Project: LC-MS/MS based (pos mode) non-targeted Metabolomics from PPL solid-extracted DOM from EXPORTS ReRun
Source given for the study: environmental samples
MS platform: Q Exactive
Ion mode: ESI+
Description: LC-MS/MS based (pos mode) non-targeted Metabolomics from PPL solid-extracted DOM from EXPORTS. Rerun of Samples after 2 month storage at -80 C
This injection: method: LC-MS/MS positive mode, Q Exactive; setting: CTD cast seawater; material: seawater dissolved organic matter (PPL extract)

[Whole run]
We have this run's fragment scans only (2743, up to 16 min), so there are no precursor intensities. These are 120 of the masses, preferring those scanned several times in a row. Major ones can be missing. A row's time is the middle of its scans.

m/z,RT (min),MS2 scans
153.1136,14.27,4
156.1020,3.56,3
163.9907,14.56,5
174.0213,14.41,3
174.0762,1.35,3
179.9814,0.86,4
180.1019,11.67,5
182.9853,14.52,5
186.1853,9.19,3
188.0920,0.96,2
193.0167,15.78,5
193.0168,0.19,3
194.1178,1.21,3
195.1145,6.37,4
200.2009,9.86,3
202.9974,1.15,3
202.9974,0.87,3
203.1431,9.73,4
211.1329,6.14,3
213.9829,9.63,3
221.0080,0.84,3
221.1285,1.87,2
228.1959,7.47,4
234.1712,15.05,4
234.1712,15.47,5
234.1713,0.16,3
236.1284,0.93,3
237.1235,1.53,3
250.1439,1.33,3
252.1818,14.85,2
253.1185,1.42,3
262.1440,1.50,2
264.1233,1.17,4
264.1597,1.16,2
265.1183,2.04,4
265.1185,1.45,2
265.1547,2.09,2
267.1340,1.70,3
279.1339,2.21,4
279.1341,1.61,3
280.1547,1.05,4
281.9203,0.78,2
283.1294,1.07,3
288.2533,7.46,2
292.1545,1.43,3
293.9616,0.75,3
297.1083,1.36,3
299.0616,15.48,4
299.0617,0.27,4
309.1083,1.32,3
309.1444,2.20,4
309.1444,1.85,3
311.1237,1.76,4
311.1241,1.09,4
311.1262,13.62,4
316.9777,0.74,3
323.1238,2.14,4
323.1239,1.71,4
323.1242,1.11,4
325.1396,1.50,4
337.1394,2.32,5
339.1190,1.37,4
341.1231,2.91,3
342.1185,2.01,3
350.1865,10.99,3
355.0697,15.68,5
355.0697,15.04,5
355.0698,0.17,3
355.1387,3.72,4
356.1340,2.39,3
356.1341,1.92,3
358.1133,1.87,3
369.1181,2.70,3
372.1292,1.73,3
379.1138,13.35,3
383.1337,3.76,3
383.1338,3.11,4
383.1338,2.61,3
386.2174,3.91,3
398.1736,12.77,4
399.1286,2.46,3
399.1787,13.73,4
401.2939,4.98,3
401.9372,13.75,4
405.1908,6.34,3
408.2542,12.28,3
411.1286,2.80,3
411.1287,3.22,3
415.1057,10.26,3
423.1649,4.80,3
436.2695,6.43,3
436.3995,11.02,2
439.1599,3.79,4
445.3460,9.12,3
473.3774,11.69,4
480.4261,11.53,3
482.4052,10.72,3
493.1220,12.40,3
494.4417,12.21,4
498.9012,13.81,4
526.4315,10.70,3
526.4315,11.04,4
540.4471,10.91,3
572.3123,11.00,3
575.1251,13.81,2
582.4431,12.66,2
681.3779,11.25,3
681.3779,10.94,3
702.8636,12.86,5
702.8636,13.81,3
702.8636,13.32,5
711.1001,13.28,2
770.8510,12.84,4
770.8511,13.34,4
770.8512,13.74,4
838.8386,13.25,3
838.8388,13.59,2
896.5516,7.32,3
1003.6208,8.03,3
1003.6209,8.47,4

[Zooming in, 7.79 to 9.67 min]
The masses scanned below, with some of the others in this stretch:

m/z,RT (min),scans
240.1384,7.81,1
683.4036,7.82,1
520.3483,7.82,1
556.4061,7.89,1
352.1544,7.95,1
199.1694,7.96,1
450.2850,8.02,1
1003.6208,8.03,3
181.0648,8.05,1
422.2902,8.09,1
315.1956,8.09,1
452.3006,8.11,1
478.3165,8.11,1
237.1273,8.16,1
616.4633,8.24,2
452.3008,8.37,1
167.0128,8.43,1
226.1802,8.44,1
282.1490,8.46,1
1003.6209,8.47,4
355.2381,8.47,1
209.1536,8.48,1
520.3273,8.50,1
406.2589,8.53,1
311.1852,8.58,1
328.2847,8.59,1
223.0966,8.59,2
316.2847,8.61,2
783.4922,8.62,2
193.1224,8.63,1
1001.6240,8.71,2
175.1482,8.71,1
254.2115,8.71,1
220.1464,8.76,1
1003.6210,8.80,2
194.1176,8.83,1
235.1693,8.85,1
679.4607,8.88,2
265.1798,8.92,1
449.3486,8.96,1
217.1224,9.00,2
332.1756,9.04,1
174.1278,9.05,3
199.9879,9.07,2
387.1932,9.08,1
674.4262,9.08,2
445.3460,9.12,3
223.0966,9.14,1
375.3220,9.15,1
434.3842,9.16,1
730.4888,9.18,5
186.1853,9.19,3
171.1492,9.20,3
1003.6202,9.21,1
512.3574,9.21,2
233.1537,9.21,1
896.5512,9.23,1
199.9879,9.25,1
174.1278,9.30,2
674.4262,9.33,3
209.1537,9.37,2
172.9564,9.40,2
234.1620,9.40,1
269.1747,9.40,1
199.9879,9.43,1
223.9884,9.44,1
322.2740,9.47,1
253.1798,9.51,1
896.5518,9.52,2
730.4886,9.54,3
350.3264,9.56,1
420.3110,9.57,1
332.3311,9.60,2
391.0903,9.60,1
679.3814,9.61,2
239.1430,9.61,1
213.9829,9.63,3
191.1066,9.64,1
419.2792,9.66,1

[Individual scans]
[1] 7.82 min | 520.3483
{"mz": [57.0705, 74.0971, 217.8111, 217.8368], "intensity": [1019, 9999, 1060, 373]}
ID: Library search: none. Candidate ion formulas, none certain: C26H50NO9+, score 0.58. If C26H50NO9+: fragment formulas: 74.0971 C4H12N+, 57.0705 C4H9+.

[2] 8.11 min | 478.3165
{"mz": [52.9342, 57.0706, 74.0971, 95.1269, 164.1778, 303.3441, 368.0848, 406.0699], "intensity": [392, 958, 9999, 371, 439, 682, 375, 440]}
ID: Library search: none. Candidate ion formulas, none certain: C27H44NO6+, score 0.32. By mass alone: 74.0971 C4H12N+.

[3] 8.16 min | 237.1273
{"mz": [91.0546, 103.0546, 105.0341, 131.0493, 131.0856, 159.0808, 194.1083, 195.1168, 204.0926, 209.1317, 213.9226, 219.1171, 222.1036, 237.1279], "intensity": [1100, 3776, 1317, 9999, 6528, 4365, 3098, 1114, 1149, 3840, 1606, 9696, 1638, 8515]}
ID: C17H17O+; most likely C17H16O as [M+H]+. No structure assigned. (p = 0.83).
Annotated peaks:
- 91.0546 C7H7+ loss of C10H10O
- 103.0546 C8H7+ loss of C9H10O
- 105.0341 C7H5O+ loss of C10H12
- 131.0493 C9H7O+ loss of C8H10
- 131.0856 C10H11+ loss of C7H6O
- 159.0808 C11H11O+ loss of C6H6
- 195.1168 C15H15+ loss of C2H2O
- 219.1171 C17H15+ loss of H2O
- 222.1036 C16H14O+•
- 237.1279 precursor

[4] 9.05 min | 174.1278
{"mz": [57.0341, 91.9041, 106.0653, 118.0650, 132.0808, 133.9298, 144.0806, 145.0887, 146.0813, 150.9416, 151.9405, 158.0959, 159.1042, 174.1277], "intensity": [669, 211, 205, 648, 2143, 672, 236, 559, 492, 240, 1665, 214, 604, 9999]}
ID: Likely 2,2,4-Trimethyl-1,2-dihydroquinoline, CC1=CC(C)(C)Nc2ccccc21 (C12H15N, [M+H]+). (p = 0.80).
Structure candidates for C12H15N [M+H]+, most likely first:
- 2,2,4-Trimethyl-1,2-dihydroquinoline, CC1=CC(C)(C)Nc2ccccc21 80%
- other 20%
Annotated peaks:
- 106.0653 C7H8N+ loss of C5H8
- 118.0650 C8H8N+ loss of C4H8
- 132.0808 C9H10N+ loss of C3H6
- 144.0806 C10H10N+ loss of C2H6
- 145.0887 C10H11N+•
- 158.0959 C11H12N+ loss of CH4
- 159.1042 C11H13N+•
- 174.1277 precursor

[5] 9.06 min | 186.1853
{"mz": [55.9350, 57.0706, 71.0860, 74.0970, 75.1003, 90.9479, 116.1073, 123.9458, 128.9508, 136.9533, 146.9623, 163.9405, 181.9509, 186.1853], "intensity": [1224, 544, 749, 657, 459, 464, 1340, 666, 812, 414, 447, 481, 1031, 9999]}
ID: C11H24NO+; most likely C11H23NO as [M+H]+. No structure assigned.

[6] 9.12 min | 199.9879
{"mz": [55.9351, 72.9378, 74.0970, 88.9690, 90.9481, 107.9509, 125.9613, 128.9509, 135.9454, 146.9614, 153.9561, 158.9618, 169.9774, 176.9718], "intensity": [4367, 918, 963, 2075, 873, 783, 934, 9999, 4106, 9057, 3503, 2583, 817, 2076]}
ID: Reads as inorganic or metal-containing ion. (p = 0.80)

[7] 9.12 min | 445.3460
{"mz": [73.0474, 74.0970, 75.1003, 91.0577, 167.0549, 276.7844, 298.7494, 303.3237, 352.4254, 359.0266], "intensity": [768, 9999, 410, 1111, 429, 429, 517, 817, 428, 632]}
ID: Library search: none. Candidate ion formulas, none certain: C24H49N2O3S+, score 0.17. By mass alone: 74.0970 C4H12N+.

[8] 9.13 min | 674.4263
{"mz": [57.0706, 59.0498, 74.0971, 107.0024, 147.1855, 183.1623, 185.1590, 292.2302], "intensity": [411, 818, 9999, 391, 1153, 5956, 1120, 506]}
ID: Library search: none. Candidate ion formulas, none certain: C38H60NO9+, score 0.32. By mass alone: 74.0971 C4H12N+.

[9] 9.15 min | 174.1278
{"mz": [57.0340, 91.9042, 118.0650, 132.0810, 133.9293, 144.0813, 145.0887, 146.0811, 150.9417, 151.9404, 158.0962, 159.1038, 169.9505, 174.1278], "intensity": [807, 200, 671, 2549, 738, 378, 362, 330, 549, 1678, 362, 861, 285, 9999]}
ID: Likely 2,2,4-Trimethyl-1,2-dihydroquinoline, CC1=CC(C)(C)Nc2ccccc21 (C12H15N, [M+H]+). (p = 0.81). Class: Quinolines and derivatives.
Structure candidates for C12H15N [M+H]+, most likely first:
- 2,2,4-Trimethyl-1,2-dihydroquinoline, CC1=CC(C)(C)Nc2ccccc21 81%
- other 19%
Annotated peaks:
- 118.0650 C8H8N+ loss of C4H8
- 132.0810 C9H10N+ loss of C3H6
- 144.0813 C10H10N+ loss of C2H6
- 145.0887 C10H11N+•
- 158.0962 C11H12N+ loss of CH4
- 159.1038 C11H13N+•
- 174.1278 precursor

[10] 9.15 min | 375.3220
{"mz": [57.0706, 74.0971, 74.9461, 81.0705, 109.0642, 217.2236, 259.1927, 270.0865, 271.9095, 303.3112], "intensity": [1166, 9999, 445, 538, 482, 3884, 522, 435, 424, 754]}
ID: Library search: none. Formula: undetermined. By mass alone: 81.0705 C6H9+, 74.0971 C4H12N+.

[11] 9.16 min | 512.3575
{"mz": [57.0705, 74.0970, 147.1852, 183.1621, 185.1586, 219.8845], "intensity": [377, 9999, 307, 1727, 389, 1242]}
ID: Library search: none. Candidate ion formulas, none certain: C28H50NO7+, score 0.26. By mass alone: 74.0970 C4H12N+.

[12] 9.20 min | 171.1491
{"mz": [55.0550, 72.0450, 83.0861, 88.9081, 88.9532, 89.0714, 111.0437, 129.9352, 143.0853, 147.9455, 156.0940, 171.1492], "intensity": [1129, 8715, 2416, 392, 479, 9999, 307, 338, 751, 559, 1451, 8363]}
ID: C9H19N2O+; most likely C9H18N2O as [M+H]+. No structure assigned. (p = 0.89).
Structure candidates for C9H18N2O [M+H]+, most likely first:
- 3-Cyclohexyl-1,1-dimethylurea, CN(C)C(=O)NC1CCCCC1 14%
- other 86%
Annotated peaks:
- 55.0550 C4H7+ loss of C5H12N2O
- 72.0450 C3H6NO+ loss of C6H13N
- 83.0861 C6H11+ loss of C3H8N2O
- 89.0714 C3H9N2O+ loss of C6H10
- 171.1492 precursor

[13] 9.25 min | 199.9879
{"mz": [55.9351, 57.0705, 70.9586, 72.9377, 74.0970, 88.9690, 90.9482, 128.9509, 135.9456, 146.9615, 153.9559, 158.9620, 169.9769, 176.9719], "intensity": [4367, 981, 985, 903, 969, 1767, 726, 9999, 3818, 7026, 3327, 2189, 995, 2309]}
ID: Reads as inorganic or metal-containing ion. (p = 0.80)

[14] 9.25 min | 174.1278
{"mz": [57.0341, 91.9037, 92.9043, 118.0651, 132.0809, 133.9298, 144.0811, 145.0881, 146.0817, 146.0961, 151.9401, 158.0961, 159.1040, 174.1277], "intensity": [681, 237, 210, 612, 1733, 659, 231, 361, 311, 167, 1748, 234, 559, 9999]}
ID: Ion formula C12H16N+; adduct and structure open.

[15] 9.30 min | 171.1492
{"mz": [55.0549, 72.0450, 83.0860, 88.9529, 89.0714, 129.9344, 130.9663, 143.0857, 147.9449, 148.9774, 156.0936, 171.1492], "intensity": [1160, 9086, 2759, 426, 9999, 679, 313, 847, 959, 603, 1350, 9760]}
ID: Tentatively 3-Cyclohexyl-1,1-dimethylurea, CN(C)C(=O)NC1CCCCC1 (C9H18N2O, [M+H]+). (p = 0.55).
Structure candidates for C9H18N2O [M+H]+, most likely first:
- 3-Cyclohexyl-1,1-dimethylurea, CN(C)C(=O)NC1CCCCC1 55%
- other 45%
Annotated peaks:
- 55.0549 C4H7+ loss of C5H12N2O
- 72.0450 C3H6NO+ loss of C6H13N
- 83.0860 C6H11+ loss of C3H8N2O
- 89.0714 C3H9N2O+ loss of C6H10
- 171.1492 precursor

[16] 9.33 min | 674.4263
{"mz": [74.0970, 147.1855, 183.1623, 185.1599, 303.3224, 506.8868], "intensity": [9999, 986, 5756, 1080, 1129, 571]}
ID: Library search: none. Candidate ion formulas, none certain: C38H60NO9+, score 0.31. By mass alone: 74.0970 C4H12N+.

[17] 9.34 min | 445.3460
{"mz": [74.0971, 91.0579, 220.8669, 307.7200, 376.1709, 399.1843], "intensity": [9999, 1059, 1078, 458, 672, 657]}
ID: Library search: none. Candidate ion formulas, none certain: C24H49N2O3S+, score 0.15. By mass alone: 74.0971 C4H12N+.

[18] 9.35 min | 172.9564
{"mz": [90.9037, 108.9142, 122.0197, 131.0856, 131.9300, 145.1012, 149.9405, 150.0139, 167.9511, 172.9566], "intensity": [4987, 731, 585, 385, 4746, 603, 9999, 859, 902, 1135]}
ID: Reads as inorganic or metal-containing ion. (p = 0.80)

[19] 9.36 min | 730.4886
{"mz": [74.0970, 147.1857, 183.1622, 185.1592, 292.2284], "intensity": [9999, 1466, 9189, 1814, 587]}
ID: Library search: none. Candidate ion formulas, none certain: C42H68NO9+, score 0.50. By mass alone: 74.0970 C4H12N+.

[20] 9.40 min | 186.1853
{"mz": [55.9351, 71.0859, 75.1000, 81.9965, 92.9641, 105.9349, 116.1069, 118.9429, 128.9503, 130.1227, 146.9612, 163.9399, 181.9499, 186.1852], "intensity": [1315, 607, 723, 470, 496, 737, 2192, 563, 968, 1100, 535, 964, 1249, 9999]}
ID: C11H24NO+; most likely C11H23NO as [M+H]+. No structure assigned.

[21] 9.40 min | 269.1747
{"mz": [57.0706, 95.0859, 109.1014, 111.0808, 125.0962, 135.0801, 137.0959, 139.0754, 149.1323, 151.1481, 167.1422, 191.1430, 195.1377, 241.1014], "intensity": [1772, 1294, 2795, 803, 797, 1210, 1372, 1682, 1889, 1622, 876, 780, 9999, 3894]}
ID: C15H25O4+; most likely C15H24O4 as [M+H]+. No structure assigned. (p = 0.88).
Annotated peaks:
- 57.0706 C4H9+
- 95.0859 C7H11+ loss of C8H14O4
- 109.1014 C8H13+ loss of C7H12O4
- 111.0808 C7H11O+ loss of C8H14O3
- 125.0962 C8H13O+ loss of C7H12O3
- 135.0801 C9H11O+ loss of C6H14O3
- 137.0959 C9H13O+ loss of C6H12O3
- 139.0754 C8H11O2+ loss of C7H14O2
- 149.1323 C11H17+ loss of C4H8O4
- 151.1481 C11H19+ loss of C4H6O4
- 191.1430 C13H19O+ loss of C2H6O3
- 195.1377 C12H19O2+ loss of C3H6O2

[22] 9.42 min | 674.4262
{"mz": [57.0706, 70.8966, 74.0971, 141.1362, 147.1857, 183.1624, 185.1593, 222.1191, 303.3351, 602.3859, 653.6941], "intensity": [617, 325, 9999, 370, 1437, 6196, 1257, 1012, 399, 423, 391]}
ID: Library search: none. Candidate ion formulas, none certain: C38H60NO9+, score 0.47. By mass alone: 74.0971 C4H12N+.

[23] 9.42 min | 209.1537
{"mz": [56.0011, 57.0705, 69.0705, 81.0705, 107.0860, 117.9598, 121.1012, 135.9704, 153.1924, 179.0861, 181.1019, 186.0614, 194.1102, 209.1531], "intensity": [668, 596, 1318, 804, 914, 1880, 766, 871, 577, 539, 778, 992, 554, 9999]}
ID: Ion formula C13H21O2+; adduct and structure open. This scan alone may not settle the call.

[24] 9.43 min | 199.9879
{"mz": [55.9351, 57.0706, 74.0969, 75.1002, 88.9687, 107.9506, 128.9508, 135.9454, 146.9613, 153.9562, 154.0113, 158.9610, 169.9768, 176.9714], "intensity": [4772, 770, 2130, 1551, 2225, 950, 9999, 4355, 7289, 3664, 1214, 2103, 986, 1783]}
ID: Reads as inorganic or metal-containing ion. (p = 0.80)

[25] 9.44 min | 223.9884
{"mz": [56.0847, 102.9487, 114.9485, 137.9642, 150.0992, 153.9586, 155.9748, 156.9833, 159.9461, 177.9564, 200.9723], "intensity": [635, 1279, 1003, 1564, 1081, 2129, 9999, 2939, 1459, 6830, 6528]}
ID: Reads as inorganic or metal-containing ion. (p = 0.80)

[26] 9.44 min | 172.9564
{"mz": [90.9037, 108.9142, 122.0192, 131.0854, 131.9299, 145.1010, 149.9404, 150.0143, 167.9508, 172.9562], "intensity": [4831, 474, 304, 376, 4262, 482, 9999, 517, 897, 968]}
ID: Reads as inorganic or metal-containing ion. (p = 0.80)

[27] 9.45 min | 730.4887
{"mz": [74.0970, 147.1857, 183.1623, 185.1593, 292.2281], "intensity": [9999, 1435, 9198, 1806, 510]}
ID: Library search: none. Candidate ion formulas, none certain: C42H68NO9+, score 0.64. If right, neutral C42H67NO9, [M+H]+. If C42H68NO9+: fragment formulas: 292.2281 C18H30NO2+, 74.0970 C4H12N+.

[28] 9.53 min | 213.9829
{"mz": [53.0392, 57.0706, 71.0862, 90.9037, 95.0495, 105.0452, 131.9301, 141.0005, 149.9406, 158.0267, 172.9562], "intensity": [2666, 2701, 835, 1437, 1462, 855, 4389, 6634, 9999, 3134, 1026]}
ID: Reads as inorganic or metal-containing ion. This scan alone may not settle the call. (p = 0.78)

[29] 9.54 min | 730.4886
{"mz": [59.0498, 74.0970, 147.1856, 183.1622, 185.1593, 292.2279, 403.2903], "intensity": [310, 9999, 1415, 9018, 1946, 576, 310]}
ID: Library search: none. Candidate ion formulas, none certain: C42H68NO9+, score 0.43. By mass alone: 74.0970 C4H12N+.

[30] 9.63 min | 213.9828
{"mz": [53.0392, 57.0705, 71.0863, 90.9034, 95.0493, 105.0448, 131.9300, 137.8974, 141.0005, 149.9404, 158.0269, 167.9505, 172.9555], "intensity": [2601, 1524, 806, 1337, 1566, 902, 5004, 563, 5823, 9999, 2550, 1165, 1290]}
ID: Reads as inorganic or metal-containing ion. This scan alone may not settle the call. (p = 0.78)

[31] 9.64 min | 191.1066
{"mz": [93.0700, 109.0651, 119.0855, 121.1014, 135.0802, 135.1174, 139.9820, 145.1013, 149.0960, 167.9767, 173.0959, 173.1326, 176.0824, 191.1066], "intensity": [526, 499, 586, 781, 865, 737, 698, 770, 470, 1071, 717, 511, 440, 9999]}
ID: Ion formula C12H15O2+; adduct and structure open. (p = 0.99).
Annotated peaks:
- 93.0700 C7H9+ loss of C5H6O2
- 109.0651 C7H9O+ loss of C5H6O
- 119.0855 C9H11+ loss of C3H4O2
- 121.1014 C9H13+ loss of C3H2O2
- 135.0802 C9H11O+ loss of C3H4O
- 135.1174 C10H15+ loss of C2O2
- 145.1013 C11H13+ loss of CH2O2
- 149.0960 C10H13O+ loss of C2H2O
- 173.0959 C12H13O+ loss of H2O
- 191.1066 precursor

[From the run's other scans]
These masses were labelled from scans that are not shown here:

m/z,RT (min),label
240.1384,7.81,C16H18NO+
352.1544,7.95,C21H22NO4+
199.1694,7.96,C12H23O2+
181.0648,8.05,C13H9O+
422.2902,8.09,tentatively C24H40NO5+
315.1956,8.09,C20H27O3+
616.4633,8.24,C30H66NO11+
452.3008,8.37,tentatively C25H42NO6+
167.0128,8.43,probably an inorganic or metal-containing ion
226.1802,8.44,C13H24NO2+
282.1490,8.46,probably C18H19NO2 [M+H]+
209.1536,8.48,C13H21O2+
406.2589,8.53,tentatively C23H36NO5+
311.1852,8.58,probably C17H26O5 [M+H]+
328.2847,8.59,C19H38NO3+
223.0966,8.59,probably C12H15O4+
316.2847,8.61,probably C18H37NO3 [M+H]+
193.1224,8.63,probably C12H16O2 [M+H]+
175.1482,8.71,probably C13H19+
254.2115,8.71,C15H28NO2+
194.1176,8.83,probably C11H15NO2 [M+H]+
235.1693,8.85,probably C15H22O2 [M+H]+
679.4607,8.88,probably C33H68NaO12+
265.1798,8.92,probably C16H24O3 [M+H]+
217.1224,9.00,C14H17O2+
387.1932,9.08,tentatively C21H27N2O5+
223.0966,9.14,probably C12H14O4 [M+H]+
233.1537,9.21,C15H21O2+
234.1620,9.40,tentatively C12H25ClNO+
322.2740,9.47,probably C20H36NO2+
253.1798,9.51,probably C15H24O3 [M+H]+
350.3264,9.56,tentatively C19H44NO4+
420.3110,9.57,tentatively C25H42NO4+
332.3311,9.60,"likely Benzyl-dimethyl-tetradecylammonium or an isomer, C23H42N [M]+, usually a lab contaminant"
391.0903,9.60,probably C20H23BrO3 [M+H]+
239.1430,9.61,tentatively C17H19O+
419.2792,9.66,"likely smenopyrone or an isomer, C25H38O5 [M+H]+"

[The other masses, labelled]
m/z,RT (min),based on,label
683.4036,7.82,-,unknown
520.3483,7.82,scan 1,unknown
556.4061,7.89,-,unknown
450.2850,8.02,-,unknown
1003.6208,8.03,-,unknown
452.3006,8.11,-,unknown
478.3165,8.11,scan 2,unknown
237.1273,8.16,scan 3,probably C17H16O [M+H]+
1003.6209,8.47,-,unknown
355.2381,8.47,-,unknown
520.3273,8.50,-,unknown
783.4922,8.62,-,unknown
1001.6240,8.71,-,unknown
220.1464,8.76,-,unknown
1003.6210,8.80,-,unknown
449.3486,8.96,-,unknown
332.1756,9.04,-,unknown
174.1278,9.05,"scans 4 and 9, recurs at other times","likely 2,2,4-Trimethyl-1,2-dihydroquinoline, C12H15N [M+H]+, usually a lab contaminant (perhaps background, or a peak's tail)"
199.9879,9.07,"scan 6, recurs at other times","probably an inorganic or metal-containing ion (perhaps background, or a peak's tail)"
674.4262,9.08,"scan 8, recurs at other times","unknown (perhaps background, or a peak's tail)"
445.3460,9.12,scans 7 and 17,unknown
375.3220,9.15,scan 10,unknown
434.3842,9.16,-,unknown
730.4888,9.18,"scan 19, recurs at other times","unknown (perhaps background, or a peak's tail)"
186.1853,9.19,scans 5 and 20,probably C11H23NO [M+H]+
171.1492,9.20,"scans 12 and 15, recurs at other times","tentatively 3-Cyclohexyl-1,1-dimethylurea, C9H18N2O [M+H]+ (perhaps background, or a peak's tail)"
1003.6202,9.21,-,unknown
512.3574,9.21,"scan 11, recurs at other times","unknown (perhaps background, or a peak's tail)"
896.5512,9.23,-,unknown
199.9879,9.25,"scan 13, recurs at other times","probably an inorganic or metal-containing ion (perhaps background, or a peak's tail)"
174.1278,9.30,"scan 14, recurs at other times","probably C12H16N+ (perhaps background, or a peak's tail)"
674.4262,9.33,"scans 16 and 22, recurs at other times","unknown (perhaps background, or a peak's tail)"
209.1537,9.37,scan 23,probably C13H21O2+
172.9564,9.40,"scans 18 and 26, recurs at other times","probably an inorganic or metal-containing ion (perhaps background, or a peak's tail)"
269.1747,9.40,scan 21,probably C15H24O4 [M+H]+
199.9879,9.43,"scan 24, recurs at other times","probably an inorganic or metal-containing ion (perhaps background, or a peak's tail)"
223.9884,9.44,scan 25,probably an inorganic or metal-containing ion
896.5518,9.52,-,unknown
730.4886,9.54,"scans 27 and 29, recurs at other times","unknown (perhaps background, or a peak's tail)"
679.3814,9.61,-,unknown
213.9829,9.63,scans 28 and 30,probably an inorganic or metal-containing ion
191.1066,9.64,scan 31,C12H15O2+